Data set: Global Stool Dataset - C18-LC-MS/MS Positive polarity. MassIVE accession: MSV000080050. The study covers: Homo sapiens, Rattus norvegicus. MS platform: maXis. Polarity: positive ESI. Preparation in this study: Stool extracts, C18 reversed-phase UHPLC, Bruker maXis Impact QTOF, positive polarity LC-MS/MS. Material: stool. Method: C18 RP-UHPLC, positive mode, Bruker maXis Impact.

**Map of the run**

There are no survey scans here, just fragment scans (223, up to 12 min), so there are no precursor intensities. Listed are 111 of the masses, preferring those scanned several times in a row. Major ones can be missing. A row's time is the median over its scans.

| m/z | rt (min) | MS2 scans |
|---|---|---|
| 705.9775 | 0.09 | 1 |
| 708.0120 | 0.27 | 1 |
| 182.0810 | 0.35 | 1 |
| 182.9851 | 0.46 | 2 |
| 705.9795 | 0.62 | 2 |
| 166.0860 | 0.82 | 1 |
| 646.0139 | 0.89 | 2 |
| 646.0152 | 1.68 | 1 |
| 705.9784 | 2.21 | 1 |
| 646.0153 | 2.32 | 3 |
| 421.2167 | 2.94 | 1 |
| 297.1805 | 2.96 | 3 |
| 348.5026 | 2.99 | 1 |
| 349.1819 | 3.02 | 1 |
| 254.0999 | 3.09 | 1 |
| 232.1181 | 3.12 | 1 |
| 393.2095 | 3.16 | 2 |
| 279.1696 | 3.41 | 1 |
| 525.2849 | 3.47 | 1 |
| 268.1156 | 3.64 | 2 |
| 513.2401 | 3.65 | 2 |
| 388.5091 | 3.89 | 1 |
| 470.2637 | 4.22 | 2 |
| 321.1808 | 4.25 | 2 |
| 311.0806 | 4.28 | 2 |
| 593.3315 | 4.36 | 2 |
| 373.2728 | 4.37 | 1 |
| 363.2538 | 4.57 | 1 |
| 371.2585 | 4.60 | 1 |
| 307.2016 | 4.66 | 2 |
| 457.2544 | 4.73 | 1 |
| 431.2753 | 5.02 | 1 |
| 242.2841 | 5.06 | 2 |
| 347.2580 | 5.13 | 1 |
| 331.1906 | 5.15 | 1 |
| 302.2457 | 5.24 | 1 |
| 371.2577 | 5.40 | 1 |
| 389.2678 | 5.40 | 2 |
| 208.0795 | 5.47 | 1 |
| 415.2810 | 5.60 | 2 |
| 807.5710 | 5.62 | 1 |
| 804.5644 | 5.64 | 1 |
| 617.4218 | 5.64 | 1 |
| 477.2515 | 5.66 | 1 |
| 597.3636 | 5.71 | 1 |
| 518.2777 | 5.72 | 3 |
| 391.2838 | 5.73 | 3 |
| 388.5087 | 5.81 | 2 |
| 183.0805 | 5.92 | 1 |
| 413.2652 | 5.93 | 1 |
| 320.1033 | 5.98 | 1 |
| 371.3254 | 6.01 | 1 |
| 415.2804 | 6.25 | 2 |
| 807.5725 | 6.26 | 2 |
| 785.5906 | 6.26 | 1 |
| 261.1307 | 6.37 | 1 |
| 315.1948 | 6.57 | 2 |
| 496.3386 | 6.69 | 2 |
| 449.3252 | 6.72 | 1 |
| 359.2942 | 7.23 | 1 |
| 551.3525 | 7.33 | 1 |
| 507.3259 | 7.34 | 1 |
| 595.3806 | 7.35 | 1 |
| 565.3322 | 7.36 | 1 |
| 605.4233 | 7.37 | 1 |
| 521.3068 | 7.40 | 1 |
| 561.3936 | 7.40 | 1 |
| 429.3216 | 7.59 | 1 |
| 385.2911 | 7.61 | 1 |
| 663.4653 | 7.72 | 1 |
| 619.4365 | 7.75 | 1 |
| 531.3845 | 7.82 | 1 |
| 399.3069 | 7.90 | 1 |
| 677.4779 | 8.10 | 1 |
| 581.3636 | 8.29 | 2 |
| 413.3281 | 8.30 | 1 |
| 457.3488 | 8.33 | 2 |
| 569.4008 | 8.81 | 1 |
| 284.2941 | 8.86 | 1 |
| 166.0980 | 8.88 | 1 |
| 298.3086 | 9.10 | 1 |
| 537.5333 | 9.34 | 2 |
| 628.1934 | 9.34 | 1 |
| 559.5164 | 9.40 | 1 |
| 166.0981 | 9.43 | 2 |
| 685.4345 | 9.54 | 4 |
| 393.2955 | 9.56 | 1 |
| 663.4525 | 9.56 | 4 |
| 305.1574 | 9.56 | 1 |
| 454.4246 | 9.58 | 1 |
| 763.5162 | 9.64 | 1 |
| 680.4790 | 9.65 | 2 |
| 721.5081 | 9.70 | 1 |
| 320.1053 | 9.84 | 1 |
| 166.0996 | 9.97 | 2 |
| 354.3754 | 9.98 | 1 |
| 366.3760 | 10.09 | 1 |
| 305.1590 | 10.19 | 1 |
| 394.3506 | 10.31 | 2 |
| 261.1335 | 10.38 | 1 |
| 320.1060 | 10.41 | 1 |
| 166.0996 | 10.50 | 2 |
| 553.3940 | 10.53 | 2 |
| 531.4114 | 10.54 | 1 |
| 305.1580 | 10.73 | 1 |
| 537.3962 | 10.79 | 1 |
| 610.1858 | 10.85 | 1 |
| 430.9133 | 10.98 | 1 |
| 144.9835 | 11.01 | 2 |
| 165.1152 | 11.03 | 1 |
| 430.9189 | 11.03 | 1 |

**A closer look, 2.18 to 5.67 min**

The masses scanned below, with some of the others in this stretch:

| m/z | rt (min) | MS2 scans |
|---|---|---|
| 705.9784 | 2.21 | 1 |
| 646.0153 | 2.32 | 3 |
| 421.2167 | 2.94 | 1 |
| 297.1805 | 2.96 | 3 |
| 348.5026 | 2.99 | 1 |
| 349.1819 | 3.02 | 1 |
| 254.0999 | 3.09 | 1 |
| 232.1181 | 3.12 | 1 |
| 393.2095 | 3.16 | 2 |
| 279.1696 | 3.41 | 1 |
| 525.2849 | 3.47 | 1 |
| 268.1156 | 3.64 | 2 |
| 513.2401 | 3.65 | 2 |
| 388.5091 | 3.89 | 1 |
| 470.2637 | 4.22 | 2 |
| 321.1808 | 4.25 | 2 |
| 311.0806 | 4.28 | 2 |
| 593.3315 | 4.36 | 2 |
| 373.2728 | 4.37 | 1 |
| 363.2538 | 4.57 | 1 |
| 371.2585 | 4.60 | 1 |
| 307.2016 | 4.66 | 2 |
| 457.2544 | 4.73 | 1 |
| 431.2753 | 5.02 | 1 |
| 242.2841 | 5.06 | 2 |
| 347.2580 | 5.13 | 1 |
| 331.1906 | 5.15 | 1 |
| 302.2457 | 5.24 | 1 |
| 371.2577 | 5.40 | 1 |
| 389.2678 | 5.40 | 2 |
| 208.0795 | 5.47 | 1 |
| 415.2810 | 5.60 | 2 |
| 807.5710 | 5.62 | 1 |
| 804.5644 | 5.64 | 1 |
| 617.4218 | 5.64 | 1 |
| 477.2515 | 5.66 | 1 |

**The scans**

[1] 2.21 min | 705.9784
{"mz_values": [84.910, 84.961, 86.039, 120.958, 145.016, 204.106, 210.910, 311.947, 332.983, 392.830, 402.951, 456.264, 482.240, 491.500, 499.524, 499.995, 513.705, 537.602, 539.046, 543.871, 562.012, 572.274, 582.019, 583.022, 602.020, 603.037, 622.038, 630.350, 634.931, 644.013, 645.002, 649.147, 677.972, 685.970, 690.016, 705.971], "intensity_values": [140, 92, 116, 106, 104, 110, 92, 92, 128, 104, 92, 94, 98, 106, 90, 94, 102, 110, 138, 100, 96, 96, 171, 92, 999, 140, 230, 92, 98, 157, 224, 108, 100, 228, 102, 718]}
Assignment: Fragments: 685.970 C19H21KNO20S2+, 622.038 C18H21FNO20S+, 602.020 C17H22FKNO17S+, 86.039 C4H5FN+. Level 4: C19H22FNO20S2 | [M+K]+.

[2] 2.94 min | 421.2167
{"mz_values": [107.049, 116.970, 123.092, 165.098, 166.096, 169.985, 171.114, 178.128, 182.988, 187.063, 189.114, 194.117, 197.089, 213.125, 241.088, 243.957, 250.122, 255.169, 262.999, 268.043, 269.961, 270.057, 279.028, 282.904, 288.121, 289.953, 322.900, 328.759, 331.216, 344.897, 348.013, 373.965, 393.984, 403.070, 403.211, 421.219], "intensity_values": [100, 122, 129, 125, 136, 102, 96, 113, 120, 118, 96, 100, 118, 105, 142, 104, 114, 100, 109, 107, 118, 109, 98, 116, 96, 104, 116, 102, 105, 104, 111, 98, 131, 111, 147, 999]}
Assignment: Ion formula probably C21H34NaO7+. A better scan would help confirm this. Much of the strong signal is not assigned to this ion.

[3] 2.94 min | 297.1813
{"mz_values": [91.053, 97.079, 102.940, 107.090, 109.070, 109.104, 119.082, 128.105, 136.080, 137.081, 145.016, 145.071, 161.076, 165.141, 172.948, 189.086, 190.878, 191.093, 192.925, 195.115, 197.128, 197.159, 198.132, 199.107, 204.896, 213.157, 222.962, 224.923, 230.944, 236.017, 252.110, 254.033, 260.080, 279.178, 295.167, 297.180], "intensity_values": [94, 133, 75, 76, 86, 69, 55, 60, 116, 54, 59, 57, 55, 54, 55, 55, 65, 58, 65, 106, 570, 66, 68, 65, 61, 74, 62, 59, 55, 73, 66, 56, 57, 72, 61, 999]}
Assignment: Ion formula probably C15H25N2O4+. A better scan would help confirm this.

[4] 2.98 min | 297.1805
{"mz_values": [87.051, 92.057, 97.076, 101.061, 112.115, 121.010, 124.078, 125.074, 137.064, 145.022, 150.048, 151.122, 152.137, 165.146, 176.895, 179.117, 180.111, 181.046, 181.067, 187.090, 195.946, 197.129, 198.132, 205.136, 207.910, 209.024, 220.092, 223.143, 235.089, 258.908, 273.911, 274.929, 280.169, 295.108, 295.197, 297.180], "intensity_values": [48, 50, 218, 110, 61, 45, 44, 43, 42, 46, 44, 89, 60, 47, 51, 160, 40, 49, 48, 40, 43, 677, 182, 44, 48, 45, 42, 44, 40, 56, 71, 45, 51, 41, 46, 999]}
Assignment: Precursor loses C6H10O4 to 151.122. Fragments: 197.129 C10H17N2O2+, 179.117 C10H15N2O+, 97.076 C5H9N2+. Ion formula probably C15H25N2O4+. (p = 0.56).
Possible structures for C15H24N2O4 [M+H]+ (probability):
CC(=O)C1C(=O)CC2CN(C(=O)OC(C)(C)C)CC1N2C, p=21%
something else, p=79%

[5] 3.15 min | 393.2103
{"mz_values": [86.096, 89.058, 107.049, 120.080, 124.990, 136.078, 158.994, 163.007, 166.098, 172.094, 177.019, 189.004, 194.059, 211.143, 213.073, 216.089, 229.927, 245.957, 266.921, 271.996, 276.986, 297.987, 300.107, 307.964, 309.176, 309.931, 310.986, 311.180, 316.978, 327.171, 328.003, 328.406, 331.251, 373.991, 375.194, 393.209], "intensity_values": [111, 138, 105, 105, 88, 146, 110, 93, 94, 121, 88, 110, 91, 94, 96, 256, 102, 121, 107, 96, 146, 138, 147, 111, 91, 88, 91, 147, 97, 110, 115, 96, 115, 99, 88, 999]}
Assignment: Ion formula probably C17H30N4NaO5+. The call may need more than this one scan.

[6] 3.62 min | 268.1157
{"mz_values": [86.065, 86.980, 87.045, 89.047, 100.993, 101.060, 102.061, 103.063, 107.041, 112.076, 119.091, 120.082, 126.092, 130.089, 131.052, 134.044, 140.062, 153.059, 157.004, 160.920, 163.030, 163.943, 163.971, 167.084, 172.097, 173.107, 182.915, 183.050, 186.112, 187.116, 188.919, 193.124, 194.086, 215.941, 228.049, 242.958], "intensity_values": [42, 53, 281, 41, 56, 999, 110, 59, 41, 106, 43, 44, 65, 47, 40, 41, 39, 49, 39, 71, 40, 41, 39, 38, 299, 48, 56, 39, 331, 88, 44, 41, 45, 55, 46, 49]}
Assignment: Ion formula probably C11H19NNaO5+. This ion alone may not settle the call. (p = 0.77)

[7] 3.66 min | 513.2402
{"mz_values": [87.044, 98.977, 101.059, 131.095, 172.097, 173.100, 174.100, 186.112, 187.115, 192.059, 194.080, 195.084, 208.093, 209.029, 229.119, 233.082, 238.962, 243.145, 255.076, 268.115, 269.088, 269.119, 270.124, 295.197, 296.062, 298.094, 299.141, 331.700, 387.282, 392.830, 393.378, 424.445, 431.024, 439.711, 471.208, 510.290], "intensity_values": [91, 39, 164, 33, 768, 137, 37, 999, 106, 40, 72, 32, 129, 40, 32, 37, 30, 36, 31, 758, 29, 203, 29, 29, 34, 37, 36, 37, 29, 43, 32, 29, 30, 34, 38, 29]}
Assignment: Peaks explained: 186.112 C9H16NO3+, 172.097 C8H14NO3+, 101.059 C5H9O2+. Ion formula probably C22H38N2NaO10+. (p = 0.78)

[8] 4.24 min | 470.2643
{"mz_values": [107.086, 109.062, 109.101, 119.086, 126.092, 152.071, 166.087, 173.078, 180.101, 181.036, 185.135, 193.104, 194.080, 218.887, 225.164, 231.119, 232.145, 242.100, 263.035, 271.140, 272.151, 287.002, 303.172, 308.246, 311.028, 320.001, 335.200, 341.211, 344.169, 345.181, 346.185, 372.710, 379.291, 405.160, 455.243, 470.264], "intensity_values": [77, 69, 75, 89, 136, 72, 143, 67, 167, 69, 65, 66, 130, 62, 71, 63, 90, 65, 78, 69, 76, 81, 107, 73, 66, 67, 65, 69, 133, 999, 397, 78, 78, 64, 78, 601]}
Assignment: Fragments with one fitting formula: 152.071 C8H10NO2+, 119.086 C9H11+, 109.101 C8H13+, 107.086 C8H11+.

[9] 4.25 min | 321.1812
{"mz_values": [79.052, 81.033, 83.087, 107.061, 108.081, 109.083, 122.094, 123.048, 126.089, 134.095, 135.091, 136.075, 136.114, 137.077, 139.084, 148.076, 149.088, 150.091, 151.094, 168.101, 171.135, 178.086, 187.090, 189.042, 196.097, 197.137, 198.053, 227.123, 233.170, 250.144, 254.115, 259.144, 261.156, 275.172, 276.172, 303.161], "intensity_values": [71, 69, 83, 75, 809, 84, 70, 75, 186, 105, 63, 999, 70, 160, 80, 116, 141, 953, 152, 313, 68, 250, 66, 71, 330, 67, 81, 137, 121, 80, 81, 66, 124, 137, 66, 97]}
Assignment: Assigned product ions: 196.097 C10H14NO3+, 178.086 C10H12NO2+, 168.101 C9H14NO2+, 150.091 C9H12NO+, 136.075 C8H10NO+, 108.081 C7H10N+. C17H25N2O4+; most likely C17H24N2O4 as [M+H]+. No structure assigned. (p = 0.86)

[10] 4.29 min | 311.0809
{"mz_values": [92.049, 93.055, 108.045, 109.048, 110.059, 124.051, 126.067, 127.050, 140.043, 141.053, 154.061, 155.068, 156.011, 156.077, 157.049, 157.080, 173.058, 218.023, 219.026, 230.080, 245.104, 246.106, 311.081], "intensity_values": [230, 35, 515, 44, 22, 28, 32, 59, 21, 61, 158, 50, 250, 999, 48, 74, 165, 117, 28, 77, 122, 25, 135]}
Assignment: Peaks explained: 245.104 C12H13N4O2+, 156.077 C6H10N3O2+, 156.011 C6H6NO2S+, 154.061 C6H8N3O2+, 108.045 C6H6NO+, 92.049 C6H6N+. Likely Sulfadimethoxine, COc1cc(NS(=O)(=O)c2ccc(N)cc2)nc(OC)n1 (C12H14N4O4S, [M+H]+). (p = 0.78). Class: Benzene and substituted derivatives.
Possible structures for C12H14N4O4S [M+H]+ (probability):
Sulfadimethoxine, COc1cc(NS(=O)(=O)c2ccc(N)cc2)nc(OC)n1, p=78%
sulphamoprine, COc1cc(OC)nc(NS(=O)(=O)c2ccc(N)cc2)n1, p=9%
Sulfadoxine, COc1ncnc(NS(=O)(=O)c2ccc(N)cc2)c1OC, p=5%
something else, p=8%

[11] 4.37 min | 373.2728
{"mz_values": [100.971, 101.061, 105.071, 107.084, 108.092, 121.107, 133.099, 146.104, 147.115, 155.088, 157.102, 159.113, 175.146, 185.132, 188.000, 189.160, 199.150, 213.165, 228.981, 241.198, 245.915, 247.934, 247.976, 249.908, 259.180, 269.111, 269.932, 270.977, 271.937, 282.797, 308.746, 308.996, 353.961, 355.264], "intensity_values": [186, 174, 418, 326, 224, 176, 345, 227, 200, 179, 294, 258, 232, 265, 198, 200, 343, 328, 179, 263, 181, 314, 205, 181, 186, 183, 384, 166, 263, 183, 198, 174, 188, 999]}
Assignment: Peaks explained: 355.264 C24H35O2+, 213.165 C16H21+, 107.084 C8H11+. Composition C24H37O3+; not identified further. Much of the strong signal is not assigned to this ion.

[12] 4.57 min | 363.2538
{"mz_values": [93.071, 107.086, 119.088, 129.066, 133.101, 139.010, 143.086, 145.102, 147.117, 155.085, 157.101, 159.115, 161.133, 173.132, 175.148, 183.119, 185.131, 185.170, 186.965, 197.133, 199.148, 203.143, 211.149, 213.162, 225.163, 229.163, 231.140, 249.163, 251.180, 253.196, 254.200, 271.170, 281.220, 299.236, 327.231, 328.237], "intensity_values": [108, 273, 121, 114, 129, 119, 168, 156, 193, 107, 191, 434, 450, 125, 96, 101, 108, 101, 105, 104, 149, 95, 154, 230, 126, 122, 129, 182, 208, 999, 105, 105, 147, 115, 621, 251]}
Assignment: Fragments: 327.231 C22H31O2+, 253.196 C19H25+. Composition C22H35O4+; not identified further. (p = 0.99). Class: Steroids and steroid derivatives.
Possible structures for C22H34O4 [M+H]+ (probability):
CC1C(=O)OC2CC3C4CCC5CC(O)C(O)CC5(C)C4CCC3(C)C21, p=12%
CC(C(=O)O)C1CCC2C3CCC4CC(O)CCC4(C)C3C(=O)CC12C, p=4%
something else, p=84%

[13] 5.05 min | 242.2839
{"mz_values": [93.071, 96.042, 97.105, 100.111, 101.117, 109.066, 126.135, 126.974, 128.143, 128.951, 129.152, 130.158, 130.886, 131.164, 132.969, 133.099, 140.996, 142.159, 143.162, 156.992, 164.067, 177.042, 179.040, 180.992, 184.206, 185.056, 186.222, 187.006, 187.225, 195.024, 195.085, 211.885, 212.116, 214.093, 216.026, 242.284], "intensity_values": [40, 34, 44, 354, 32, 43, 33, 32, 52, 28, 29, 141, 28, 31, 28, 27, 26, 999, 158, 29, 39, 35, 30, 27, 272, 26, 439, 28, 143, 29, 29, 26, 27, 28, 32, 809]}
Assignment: Assigned product ions: 186.222 C12H28N+, 184.206 C12H26N+, 142.159 C9H20N+, 130.158 C8H20N+, 128.143 C8H18N+, 100.111 C6H14N+. Tetrabutylammonium, CCCC[N+](CCCC)(CCCC)CCCC; C16H36N, [M]+. No standard was run. (p = 0.93). Class: Organonitrogen compounds.
Possible structures for C16H36N [M]+ (probability):
Tetrabutylammonium, CCCC[N+](CCCC)(CCCC)CCCC, p=93%
something else, p=7%

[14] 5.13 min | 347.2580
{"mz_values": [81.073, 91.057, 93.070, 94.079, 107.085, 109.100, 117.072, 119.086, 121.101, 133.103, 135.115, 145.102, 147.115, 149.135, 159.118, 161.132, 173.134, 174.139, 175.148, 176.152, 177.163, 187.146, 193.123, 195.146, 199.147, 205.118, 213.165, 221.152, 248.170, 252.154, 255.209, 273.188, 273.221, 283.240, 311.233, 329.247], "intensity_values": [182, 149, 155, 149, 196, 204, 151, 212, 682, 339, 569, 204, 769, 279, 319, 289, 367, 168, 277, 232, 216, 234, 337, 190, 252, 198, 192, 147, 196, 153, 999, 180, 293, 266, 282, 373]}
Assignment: Assigned ions: 329.247 C22H33O2+, 255.209 C19H27+, 193.123 C12H17O2+, 147.115 C11H15+, 135.115 C10H15+, 121.101 C9H13+. Composition C22H35O3+; not identified further. (p = 1.00). Class: Steroids and steroid derivatives.
Possible structures (probability):
CC1C(=O)OC2CC3C4CCC5CC(O)CCC5(C)C4CCC3(C)C21 as [M+H]+, p=13%
Dinordeoxycholic acid, CC(C(=O)O)C1CCC2C3CCC4CC(O)CCC4(C)C3CC(O)C12C as [M+H-H2O]+, p=6%
Bis-nor-chenodeoxycholic-acid, CC(C(=O)O)C1CCC2C3C(O)CC4CC(O)CCC4(C)C3CCC12C as [M+H-H2O]+, p=4%
something else, p=77%

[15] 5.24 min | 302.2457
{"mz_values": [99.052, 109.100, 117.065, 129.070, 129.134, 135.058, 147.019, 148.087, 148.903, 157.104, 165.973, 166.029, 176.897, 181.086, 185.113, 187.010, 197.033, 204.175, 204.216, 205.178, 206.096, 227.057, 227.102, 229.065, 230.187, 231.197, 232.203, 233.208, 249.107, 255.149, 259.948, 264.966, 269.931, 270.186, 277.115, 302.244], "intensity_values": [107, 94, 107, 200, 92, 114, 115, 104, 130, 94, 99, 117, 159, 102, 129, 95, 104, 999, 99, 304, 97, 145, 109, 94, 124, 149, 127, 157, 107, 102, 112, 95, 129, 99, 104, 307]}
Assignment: Fragments with one fitting formula: 129.070 C10H9+.

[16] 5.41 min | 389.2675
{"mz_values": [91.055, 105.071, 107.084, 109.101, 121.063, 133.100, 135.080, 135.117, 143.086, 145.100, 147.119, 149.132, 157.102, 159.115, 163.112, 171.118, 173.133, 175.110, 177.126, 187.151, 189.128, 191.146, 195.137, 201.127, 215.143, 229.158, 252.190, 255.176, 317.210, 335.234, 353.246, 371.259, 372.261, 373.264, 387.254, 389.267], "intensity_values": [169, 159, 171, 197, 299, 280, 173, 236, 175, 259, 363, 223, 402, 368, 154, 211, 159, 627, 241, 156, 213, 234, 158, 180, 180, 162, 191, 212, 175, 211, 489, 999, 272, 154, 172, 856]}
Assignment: Assigned product ions: 371.259 C24H35O3+, 353.246 C24H33O2+, 175.110 C12H15O+, 157.102 C12H13+, 145.100 C11H13+, 133.100 C10H13+. [M+H]+ of C24H36O4; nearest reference CC(CCC(=O)O)C1CCC2C3CC(=O)C4CC(=O)CCC4(C)C3CCC12C, or a close isomer.

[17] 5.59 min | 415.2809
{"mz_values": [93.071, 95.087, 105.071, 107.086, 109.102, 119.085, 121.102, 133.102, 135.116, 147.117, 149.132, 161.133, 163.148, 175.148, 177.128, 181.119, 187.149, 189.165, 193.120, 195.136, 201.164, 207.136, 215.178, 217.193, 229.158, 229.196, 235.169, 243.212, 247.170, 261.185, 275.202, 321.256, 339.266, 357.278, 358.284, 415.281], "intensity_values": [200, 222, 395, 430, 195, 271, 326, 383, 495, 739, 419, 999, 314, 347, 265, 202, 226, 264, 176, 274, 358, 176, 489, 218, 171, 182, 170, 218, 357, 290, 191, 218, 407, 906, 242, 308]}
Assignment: Assigned product ions: 161.133 C12H17+, 147.117 C11H15+, 135.116 C10H15+, 107.086 C8H11+. Composition C24H40NaO4+; not identified further. (p = 1.00) Class: Steroids and steroid derivatives.

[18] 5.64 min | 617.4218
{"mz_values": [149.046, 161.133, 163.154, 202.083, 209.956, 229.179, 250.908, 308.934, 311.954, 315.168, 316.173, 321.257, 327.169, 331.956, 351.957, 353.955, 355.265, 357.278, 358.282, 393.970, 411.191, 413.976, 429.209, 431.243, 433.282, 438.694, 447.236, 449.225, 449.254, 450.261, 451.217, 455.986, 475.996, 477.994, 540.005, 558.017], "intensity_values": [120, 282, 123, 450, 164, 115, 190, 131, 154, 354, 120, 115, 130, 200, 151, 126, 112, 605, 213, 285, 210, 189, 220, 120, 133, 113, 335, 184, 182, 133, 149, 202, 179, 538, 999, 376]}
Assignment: Fragments with one fitting formula: 163.154 C6H19N4O+, 161.133 C12H17+.

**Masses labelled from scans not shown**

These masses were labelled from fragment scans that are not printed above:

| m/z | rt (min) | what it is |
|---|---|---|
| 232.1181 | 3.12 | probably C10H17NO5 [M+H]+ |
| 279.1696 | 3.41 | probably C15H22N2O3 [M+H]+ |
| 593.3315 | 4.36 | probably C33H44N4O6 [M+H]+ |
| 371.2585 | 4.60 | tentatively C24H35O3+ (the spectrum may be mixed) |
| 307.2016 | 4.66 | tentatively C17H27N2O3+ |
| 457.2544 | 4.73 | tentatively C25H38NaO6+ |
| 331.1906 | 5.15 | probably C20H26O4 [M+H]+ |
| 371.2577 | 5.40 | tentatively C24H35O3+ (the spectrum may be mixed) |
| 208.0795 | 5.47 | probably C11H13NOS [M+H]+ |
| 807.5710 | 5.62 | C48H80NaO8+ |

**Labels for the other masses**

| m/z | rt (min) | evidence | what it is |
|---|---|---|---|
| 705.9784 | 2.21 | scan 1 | probably C19H22FNO20S2 [M+K]+ |
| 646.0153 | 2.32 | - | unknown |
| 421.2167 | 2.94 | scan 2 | tentatively C21H34NaO7+ (the spectrum may be mixed) |
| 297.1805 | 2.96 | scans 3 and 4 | tentatively C15H25N2O4+ |
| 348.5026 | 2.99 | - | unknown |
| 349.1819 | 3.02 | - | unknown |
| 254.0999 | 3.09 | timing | probably [M+Na]+ of the molecule that gives 232.1181 (C10H17NO5) |
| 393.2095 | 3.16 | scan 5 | tentatively C17H30N4NaO5+ |
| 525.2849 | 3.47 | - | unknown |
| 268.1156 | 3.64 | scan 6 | tentatively C11H19NNaO5+ |
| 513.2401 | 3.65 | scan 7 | tentatively C22H38N2NaO10+ |
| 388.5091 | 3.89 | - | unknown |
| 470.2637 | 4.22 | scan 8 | unknown |
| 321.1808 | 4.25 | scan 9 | probably C17H24N2O4 [M+H]+ |
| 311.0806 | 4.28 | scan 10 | likely Sulfadimethoxine, C12H14N4O4S [M+H]+, often an added standard |
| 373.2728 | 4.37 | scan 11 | probably C24H37O3+ (the spectrum may be mixed) |
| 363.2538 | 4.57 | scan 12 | C22H35O4+ |
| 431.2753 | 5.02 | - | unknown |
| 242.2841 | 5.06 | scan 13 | Tetrabutylammonium, C16H36N [M]+, usually a lab contaminant |
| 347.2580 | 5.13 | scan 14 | C22H35O3+ |
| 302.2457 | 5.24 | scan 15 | unknown |
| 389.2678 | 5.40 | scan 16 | tentatively CC(CCC(=O)O)C1CCC2C3CC(=O)C4CC(=O)CCC4(C)C3CCC12C or an isomer, C24H36O4 [M+H]+ |
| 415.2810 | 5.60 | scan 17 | C24H40NaO4+ |
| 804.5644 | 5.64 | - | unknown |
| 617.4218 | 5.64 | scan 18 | unknown |
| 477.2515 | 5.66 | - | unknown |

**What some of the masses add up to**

- At 3.12 min, 2 masses probably come from one molecule, C10H17NO5: 232.1181 [M+H]+ and 254.0999 [M+Na]+.